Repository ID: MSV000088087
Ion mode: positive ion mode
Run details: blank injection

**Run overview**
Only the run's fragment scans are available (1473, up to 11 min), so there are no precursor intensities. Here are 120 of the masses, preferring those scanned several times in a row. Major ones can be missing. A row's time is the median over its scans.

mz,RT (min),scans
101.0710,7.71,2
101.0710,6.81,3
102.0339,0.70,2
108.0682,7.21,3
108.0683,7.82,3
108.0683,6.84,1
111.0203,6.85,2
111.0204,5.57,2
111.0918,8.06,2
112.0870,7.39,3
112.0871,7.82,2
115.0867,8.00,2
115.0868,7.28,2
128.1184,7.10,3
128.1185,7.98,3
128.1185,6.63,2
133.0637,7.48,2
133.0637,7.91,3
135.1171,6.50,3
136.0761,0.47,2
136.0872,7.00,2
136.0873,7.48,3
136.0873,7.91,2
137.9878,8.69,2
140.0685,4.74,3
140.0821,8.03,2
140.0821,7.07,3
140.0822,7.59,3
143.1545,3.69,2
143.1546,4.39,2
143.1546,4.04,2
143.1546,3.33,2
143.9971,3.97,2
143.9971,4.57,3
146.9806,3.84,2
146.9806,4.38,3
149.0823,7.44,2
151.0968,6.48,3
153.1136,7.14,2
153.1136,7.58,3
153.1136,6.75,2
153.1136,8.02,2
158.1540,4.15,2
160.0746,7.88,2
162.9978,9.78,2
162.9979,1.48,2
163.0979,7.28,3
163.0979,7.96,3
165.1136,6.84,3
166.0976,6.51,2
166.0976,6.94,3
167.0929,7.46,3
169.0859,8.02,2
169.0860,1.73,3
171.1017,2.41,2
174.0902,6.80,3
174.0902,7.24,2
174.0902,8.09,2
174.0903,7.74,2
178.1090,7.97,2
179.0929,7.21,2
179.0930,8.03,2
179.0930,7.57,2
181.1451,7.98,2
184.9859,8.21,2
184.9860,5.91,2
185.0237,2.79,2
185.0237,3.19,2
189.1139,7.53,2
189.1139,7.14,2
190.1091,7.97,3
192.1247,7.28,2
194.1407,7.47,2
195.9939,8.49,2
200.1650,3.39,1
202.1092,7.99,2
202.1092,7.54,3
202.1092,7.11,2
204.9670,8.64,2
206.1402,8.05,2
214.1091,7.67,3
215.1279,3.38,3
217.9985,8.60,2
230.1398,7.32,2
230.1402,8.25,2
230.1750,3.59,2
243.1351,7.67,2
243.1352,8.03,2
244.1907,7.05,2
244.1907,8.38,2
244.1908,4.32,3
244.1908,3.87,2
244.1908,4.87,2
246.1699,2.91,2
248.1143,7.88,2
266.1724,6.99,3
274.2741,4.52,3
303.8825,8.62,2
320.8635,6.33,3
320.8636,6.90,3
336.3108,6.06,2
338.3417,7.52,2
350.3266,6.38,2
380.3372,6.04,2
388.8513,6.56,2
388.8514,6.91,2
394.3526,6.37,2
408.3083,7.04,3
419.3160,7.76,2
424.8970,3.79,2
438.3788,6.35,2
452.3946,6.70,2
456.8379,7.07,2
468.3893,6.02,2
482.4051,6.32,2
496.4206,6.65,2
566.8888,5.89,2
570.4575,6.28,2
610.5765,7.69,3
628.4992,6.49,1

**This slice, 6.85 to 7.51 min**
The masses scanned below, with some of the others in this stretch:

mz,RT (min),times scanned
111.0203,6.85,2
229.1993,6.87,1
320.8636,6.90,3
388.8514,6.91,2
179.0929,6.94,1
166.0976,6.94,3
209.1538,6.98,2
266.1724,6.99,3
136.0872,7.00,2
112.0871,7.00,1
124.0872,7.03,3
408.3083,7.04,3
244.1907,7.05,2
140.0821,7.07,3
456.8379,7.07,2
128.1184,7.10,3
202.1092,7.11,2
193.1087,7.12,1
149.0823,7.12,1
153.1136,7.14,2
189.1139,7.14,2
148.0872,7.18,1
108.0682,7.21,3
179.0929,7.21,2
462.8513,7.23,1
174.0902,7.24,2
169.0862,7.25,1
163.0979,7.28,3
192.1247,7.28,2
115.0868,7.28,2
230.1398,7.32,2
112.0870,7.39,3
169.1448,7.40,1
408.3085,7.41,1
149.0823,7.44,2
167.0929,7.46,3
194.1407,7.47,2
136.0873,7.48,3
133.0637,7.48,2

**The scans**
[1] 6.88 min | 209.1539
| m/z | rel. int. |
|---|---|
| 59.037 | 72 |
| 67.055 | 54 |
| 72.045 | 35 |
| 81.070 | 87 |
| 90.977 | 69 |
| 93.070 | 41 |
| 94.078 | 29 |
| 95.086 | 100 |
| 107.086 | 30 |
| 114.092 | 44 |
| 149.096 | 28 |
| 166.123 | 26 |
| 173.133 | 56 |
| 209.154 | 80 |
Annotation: Ion formula C13H21O2+; adduct and structure open. Confidence 1.00.
Peak assignments:
  67.055 = C5H7+ (C8H14O2 lost)
  81.070 = C6H9+ (C7H12O2 lost)
  93.070 = C7H9+ (C6H12O2 lost)
  95.086 = C7H11+ (C6H10O2 lost)
  107.086 = C8H11+ (C5H10O2 lost)
  149.096 = C10H13O+ (C3H8O lost)
  173.133 = C13H17+ (2 H2O lost)
  209.154 = C13H21O2+ precursor

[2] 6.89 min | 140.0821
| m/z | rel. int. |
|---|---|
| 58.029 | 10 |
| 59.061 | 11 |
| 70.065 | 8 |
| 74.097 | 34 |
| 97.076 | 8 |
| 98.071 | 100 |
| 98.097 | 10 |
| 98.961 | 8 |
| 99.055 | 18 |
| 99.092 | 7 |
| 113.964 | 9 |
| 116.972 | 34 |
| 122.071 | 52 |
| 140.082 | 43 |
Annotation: C6H10N3O+; most likely C6H9N3O as [M+H]+. No structure assigned. Confidence 0.91.
Peak assignments:
  58.029 = C2H4NO+ (C4H6N2 lost)
  59.061 = C2H7N2+ (C4H3NO lost)
  70.065 = C4H8N+ (C2H2N2O lost)
  97.076 = C5H9N2+ (HNCO lost)
  98.071 = C4H8N3+ (C2H2O lost)
  99.055 = C4H7N2O+ (C2H3N lost)
  122.071 = C6H8N3+ (H2O lost)
  140.082 = C6H10N3O+ precursor

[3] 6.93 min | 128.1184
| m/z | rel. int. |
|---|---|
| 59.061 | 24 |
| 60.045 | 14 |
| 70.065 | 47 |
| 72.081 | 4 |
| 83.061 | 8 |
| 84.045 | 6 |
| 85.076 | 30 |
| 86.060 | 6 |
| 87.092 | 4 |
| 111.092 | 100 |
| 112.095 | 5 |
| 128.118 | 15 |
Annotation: Ion formula C6H14N3+; adduct and structure open. Confidence 1.00.
Peak assignments:
  59.061 = C2H7N2+ (C4H7N lost)
  70.065 = C4H8N+ (C2H6N2 lost)
  83.061 = C4H7N2+ (C2H7N lost)
  85.076 = C4H9N2+ (C2H5N lost)
  111.092 = C6H11N2+ (NH3 lost)
  128.118 = C6H14N3+ precursor
Candidates for C6H13N3 [M+H]+, with the chance of each:
  2-(2-methyl-4,5-dihydroimidazol-1-yl)ethanamine, CC1=NCCN1CCN: 10%
  something else: 90%

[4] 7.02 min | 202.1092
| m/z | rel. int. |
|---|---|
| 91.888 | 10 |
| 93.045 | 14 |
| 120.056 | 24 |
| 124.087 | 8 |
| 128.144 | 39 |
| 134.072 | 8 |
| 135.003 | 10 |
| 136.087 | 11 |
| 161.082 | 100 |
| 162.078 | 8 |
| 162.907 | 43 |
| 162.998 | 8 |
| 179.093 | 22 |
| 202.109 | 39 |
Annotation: Ion formula C10H12N5+; adduct and structure open. Confidence 0.98.
Peak assignments:
  93.045 = C5H5N2+ (C5H7N3 lost)
  120.056 = C6H6N3+ (C4H6N2 lost)
  124.087 = C6H10N3+ (C4H2N2 lost)
  134.072 = C7H8N3+ (C3H4N2 lost)
  136.087 = C7H10N3+ (C3H2N2 lost)
  161.082 = C8H9N4+ (C2H3N lost)
  162.078 = C7H8N5+ (C3H4 lost)
  202.109 = C10H12N5+ precursor

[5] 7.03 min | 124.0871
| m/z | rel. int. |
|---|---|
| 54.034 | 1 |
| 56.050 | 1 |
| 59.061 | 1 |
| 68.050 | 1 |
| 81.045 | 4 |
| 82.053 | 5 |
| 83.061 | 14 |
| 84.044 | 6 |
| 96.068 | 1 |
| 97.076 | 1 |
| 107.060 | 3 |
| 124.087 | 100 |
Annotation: Ion formula C6H10N3+; adduct and structure open. Confidence 1.00.
Peak assignments:
  54.034 = C3H4N+ (C3H6N2 lost)
  56.050 = C3H6N+ (C3H4N2 lost)
  59.061 = C2H7N2+ (C4H3N lost)
  68.050 = C4H6N+ (C2H4N2 lost)
  81.045 = C4H5N2+ (C2H5N lost)
  83.061 = C4H7N2+ (C2H3N lost)
  97.076 = C5H9N2+ (HCN lost)
  107.060 = C6H7N2+ (NH3 lost)
  124.087 = C6H10N3+ precursor

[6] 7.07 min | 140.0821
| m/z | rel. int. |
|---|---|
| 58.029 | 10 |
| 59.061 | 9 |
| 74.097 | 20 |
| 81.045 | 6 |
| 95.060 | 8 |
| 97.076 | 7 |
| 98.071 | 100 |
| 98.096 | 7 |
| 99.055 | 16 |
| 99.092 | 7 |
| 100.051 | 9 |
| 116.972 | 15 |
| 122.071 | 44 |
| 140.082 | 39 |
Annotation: Ion formula C6H10N3O+; adduct and structure open. Confidence 0.97.
Peak assignments:
  58.029 = C2H4NO+ (C4H6N2 lost)
  59.061 = C2H7N2+ (C4H3NO lost)
  81.045 = C4H5N2+ (C2H5NO lost)
  95.060 = C5H7N2+ (CH3NO lost)
  97.076 = C5H9N2+ (HNCO lost)
  98.071 = C4H8N3+ (C2H2O lost)
  99.055 = C4H7N2O+ (C2H3N lost)
  100.051 = C3H6N3O+ (C3H4 lost)
  122.071 = C6H8N3+ (H2O lost)
  140.082 = C6H10N3O+ precursor

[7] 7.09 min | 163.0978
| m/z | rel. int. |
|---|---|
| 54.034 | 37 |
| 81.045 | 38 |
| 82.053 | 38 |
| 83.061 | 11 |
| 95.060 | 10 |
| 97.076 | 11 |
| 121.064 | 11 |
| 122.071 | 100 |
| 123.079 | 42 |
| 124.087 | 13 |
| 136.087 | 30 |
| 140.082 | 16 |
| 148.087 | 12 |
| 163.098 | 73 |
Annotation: Ion formula C8H11N4+; adduct and structure open. Confidence 1.00.
Peak assignments:
  54.034 = C3H4N+ (C5H7N3 lost)
  81.045 = C4H5N2+ (C4H6N2 lost)
  83.061 = C4H7N2+ (C4H4N2 lost)
  95.060 = C5H7N2+ (C3H4N2 lost)
  97.076 = C5H9N2+ (C3H2N2 lost)
  121.064 = C6H7N3+•
  122.071 = C6H8N3+ (C2H3N lost)
  123.079 = C6H9N3+•
  124.087 = C6H10N3+ (C2HN lost)
  136.087 = C7H10N3+ (HCN lost)
  163.098 = C8H11N4+ precursor

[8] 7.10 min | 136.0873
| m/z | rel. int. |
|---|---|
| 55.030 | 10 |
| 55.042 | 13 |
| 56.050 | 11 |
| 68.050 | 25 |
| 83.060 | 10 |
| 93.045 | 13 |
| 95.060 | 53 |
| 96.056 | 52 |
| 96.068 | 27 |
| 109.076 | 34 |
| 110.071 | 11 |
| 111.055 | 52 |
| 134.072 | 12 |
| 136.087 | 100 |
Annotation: Ion formula C7H10N3+; adduct and structure open. Confidence 0.94.
Peak assignments:
  55.030 = C2H3N2+ (C5H7N lost)
  56.050 = C3H6N+ (C4H4N2 lost)
  68.050 = C4H6N+ (C3H4N2 lost)
  83.060 = C4H7N2+ (C3H3N lost)
  93.045 = C5H5N2+ (C2H5N lost)
  95.060 = C5H7N2+ (C2H3N lost)
  96.056 = C4H6N3+ (C3H4 lost)
  109.076 = C6H9N2+ (HCN lost)
  110.071 = C5H8N3+ (C2H2 lost)
  136.087 = C7H10N3+ precursor

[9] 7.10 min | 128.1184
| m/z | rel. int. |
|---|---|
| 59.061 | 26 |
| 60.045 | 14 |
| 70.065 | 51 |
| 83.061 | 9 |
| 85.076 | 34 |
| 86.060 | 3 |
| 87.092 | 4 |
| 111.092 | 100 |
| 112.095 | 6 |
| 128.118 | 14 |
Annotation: Ion formula C6H14N3+; adduct and structure open. Confidence 1.00.
Peak assignments:
  59.061 = C2H7N2+ (C4H7N lost)
  70.065 = C4H8N+ (C2H6N2 lost)
  83.061 = C4H7N2+ (C2H7N lost)
  85.076 = C4H9N2+ (C2H5N lost)
  111.092 = C6H11N2+ (NH3 lost)
  128.118 = C6H14N3+ precursor
Candidates for C6H13N3 [M+H]+, with the chance of each:
  2-(2-methyl-4,5-dihydroimidazol-1-yl)ethanamine, CC1=NCCN1CCN: 10%
  something else: 90%

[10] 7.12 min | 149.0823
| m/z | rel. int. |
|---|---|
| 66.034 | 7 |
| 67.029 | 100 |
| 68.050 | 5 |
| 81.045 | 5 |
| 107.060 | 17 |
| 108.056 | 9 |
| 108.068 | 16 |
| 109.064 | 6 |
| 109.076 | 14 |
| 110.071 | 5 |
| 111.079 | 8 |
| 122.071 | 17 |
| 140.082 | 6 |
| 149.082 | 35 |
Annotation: Ion formula C7H9N4+; adduct and structure open. Confidence 1.00.
Peak assignments:
  66.034 = C4H4N+ (C3H5N3 lost)
  67.029 = C3H3N2+ (C4H6N2 lost)
  68.050 = C4H6N+ (C3H3N3 lost)
  81.045 = C4H5N2+ (C3H4N2 lost)
  107.060 = C6H7N2+ (CH2N2 lost)
  108.056 = C5H6N3+ (C2H3N lost)
  108.068 = C6H8N2+•
  109.076 = C6H9N2+ (CN2 lost)
  110.071 = C5H8N3+ (C2HN lost)
  122.071 = C6H8N3+ (HCN lost)
  149.082 = C7H9N4+ precursor

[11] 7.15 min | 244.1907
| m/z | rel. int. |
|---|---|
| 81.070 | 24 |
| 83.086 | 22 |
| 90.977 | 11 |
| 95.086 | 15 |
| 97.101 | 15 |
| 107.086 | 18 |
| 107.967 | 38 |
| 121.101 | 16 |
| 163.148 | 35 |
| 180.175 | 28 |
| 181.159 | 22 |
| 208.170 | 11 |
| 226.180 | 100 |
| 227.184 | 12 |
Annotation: C13H26NO3+; most likely C13H25NO3 as [M+H]+. No structure assigned. Confidence 0.95.
Peak assignments:
  81.070 = C6H9+ (C7H17NO3 lost)
  83.086 = C6H11+ (C7H15NO3 lost)
  95.086 = C7H11+ (C6H15NO3 lost)
  97.101 = C7H13+ (C6H13NO3 lost)
  107.086 = C8H11+
  121.101 = C9H13+
  163.148 = C12H19+
  180.175 = C12H22N+ (CH2O2 + H2O lost)
  181.159 = C12H21O+ (CH5NO2 lost)
  208.170 = C13H22NO+ (2 H2O lost)
  226.180 = C13H24NO2+ (H2O lost)
Candidates for C13H25NO3 [M+H]+, with the chance of each:
  13-amino-13-oxotridecanoic acid, NC(=O)CCCCCCCCCCCC(=O)O (in silico): 21%
  something else: 79%

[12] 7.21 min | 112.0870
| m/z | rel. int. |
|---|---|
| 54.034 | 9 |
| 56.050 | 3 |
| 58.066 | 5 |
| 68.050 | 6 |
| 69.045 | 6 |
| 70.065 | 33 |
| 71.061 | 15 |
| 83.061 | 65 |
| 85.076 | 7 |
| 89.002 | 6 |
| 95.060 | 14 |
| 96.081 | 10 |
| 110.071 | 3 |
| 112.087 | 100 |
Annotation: Ion formula C5H10N3+; adduct and structure open. Confidence 1.00.
Peak assignments:
  54.034 = C3H4N+ (C2H6N2 lost)
  56.050 = C3H6N+ (C2H4N2 lost)
  58.066 = C3H8N+ (C2H2N2 lost)
  68.050 = C4H6N+ (CH4N2 lost)
  69.045 = C3H5N2+ (C2H5N lost)
  70.065 = C4H8N+ (CH2N2 lost)
  71.061 = C3H7N2+ (C2H3N lost)
  83.061 = C4H7N2+ (CH3N lost)
  85.076 = C4H9N2+ (HCN lost)
  95.060 = C5H7N2+ (NH3 lost)
  112.087 = C5H10N3+ precursor

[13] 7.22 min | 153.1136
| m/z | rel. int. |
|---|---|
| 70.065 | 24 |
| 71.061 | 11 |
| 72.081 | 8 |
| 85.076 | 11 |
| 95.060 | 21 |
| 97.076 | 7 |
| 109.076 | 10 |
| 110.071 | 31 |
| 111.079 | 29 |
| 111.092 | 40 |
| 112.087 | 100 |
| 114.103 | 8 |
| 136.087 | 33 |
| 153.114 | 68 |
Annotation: Ion formula C7H13N4+; adduct and structure open. Confidence 1.00.
Peak assignments:
  70.065 = C4H8N+ (C3H5N3 lost)
  71.061 = C3H7N2+ (C4H6N2 lost)
  72.081 = C4H10N+ (C3H3N3 lost)
  85.076 = C4H9N2+ (C3H4N2 lost)
  95.060 = C5H7N2+ (C2H6N2 lost)
  97.076 = C5H9N2+ (C2H4N2 lost)
  109.076 = C6H9N2+ (CH4N2 lost)
  110.071 = C5H8N3+ (C2H5N lost)
  111.092 = C6H11N2+ (CH2N2 lost)
  112.087 = C5H10N3+ (C2H3N lost)
  114.103 = C5H12N3+ (C2HN lost)
  136.087 = C7H10N3+ (NH3 lost)
  153.114 = C7H13N4+ precursor

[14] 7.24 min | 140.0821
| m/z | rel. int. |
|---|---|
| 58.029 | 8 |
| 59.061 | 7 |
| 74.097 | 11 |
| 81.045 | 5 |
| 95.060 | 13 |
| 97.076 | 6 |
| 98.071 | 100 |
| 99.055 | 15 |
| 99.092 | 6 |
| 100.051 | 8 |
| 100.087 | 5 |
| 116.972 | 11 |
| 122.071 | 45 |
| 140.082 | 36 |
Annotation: C6H10N3O+; most likely C6H9N3O as [M+H]+. No structure assigned. Confidence 0.85.
Peak assignments:
  58.029 = C2H4NO+ (C4H6N2 lost)
  59.061 = C2H7N2+ (C4H3NO lost)
  81.045 = C4H5N2+ (C2H5NO lost)
  95.060 = C5H7N2+ (CH3NO lost)
  97.076 = C5H9N2+ (HNCO lost)
  98.071 = C4H8N3+ (C2H2O lost)
  99.055 = C4H7N2O+ (C2H3N lost)
  100.051 = C3H6N3O+ (C3H4 lost)
  122.071 = C6H8N3+ (H2O lost)
  140.082 = C6H10N3O+ precursor

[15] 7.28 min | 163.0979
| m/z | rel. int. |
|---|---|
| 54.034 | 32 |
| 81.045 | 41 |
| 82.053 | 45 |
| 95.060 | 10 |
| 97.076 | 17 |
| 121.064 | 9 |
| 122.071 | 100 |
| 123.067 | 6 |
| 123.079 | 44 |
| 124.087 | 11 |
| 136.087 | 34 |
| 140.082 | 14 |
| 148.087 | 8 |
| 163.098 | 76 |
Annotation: Ion formula C8H11N4+; adduct and structure open. Confidence 1.00.
Peak assignments:
  54.034 = C3H4N+ (C5H7N3 lost)
  81.045 = C4H5N2+ (C4H6N2 lost)
  95.060 = C5H7N2+ (C3H4N2 lost)
  97.076 = C5H9N2+ (C3H2N2 lost)
  122.071 = C6H8N3+ (C2H3N lost)
  123.067 = C5H7N4+ (C3H4 lost)
  123.079 = C6H9N3+•
  124.087 = C6H10N3+ (C2HN lost)
  136.087 = C7H10N3+ (HCN lost)
  163.098 = C8H11N4+ precursor

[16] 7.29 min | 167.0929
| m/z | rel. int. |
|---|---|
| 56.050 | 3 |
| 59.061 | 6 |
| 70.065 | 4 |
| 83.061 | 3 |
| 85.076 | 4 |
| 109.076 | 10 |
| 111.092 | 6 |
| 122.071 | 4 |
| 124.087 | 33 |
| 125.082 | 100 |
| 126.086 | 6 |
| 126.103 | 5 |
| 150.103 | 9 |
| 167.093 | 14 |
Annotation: C7H11N4O+; most likely C7H10N4O as [M+H]+. No structure assigned. Confidence 0.94. Likely class: Organonitrogen compounds.
Peak assignments:
  59.061 = C2H7N2+ (C5H4N2O lost)
  109.076 = C6H9N2+ (CH2N2O lost)
  111.092 = C6H11N2+ (CN2O lost)
  122.071 = C6H8N3+ (CH3NO lost)
  124.087 = C6H10N3+ (HNCO lost)
  125.082 = C5H9N4+ (C2H2O lost)
  167.093 = C7H11N4O+ precursor
Candidates for C7H10N4O [M+H]+, with the chance of each:
  CC(=O)Nc1nc(C)nc(C)n1 (in silico): 6%
  CC(=O)Nc1nnc(C)c(C)n1 (in silico): 5%
  N-[6-(methylamino)pyrimidin-4-yl]acetamide, CNc1cc(NC(C)=O)ncn1: 4%
  something else: 85%

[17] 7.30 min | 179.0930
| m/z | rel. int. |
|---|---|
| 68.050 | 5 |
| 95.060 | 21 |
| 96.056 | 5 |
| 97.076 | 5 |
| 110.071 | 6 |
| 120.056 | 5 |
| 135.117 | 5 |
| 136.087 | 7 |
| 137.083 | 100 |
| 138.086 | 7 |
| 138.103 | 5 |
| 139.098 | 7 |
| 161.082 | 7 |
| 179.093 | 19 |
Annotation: Ion formula C8H11N4O+; adduct and structure open. Confidence 0.96.
Peak assignments:
  68.050 = C4H6N+ (C4H5N3O lost)
  95.060 = C5H7N2+ (C3H4N2O lost)
  96.056 = C4H6N3+ (C4H5NO lost)
  97.076 = C5H9N2+ (C3H2N2O lost)
  110.071 = C5H8N3+ (C3H3NO lost)
  120.056 = C6H6N3+ (C2H5NO lost)
  136.087 = C7H10N3+ (HNCO lost)
  137.083 = C6H9N4+ (C2H2O lost)
  161.082 = C8H9N4+ (H2O lost)
  179.093 = C8H11N4O+ precursor

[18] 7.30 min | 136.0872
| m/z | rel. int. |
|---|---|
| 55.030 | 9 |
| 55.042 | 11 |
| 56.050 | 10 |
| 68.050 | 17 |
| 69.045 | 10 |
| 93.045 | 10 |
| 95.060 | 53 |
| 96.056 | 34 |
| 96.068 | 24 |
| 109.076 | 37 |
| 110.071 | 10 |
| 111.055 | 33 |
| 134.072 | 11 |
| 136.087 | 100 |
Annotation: Ion formula C7H10N3+; adduct and structure open. Confidence 0.94.
Peak assignments:
  55.030 = C2H3N2+ (C5H7N lost)
  56.050 = C3H6N+ (C4H4N2 lost)
  68.050 = C4H6N+ (C3H4N2 lost)
  69.045 = C3H5N2+ (C4H5N lost)
  93.045 = C5H5N2+ (C2H5N lost)
  95.060 = C5H7N2+ (C2H3N lost)
  96.056 = C4H6N3+ (C3H4 lost)
  109.076 = C6H9N2+ (HCN lost)
  110.071 = C5H8N3+ (C2H2 lost)
  136.087 = C7H10N3+ precursor

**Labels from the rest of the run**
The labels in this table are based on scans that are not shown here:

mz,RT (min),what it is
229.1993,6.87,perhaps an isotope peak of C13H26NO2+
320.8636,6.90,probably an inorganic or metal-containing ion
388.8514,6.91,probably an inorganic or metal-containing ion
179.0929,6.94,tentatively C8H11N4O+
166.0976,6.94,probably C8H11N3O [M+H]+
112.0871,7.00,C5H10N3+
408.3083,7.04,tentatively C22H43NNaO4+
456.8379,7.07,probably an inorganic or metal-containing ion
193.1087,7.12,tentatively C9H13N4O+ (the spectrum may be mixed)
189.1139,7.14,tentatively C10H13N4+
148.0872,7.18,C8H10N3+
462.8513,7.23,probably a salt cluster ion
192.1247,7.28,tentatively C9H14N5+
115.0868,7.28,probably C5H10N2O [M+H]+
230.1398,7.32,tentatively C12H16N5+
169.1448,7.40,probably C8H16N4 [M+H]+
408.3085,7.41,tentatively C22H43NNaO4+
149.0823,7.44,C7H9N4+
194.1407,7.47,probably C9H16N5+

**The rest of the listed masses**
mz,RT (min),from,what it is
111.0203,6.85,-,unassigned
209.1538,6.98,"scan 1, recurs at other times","C13H21O2+ (perhaps background, or a peak's tail)"
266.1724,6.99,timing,probably [M+Na]+ of the molecule that gives 244.1907 (C13H25NO3)
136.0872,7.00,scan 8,C7H10N3+
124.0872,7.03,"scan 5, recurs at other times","C6H10N3+ (perhaps background, or a peak's tail)"
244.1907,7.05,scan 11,probably C13H25NO3 [M+H]+
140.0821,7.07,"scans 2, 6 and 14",probably C6H9N3O [M+H]+
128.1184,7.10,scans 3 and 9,C6H14N3+
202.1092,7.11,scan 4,C10H12N5+
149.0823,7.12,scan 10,C7H9N4+
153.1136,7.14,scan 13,C7H13N4+
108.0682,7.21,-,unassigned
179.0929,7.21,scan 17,C8H11N4O+
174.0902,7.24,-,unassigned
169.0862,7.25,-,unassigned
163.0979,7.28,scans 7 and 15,C8H11N4+
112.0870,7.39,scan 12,C5H10N3+
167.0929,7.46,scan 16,probably C7H10N4O [M+H]+
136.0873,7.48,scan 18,C7H10N3+
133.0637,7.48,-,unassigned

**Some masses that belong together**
- At 7.05 min, 2 masses probably come from one molecule, C13H25NO3: 244.1907 [M+H]+ and 266.1724 [M+Na]+.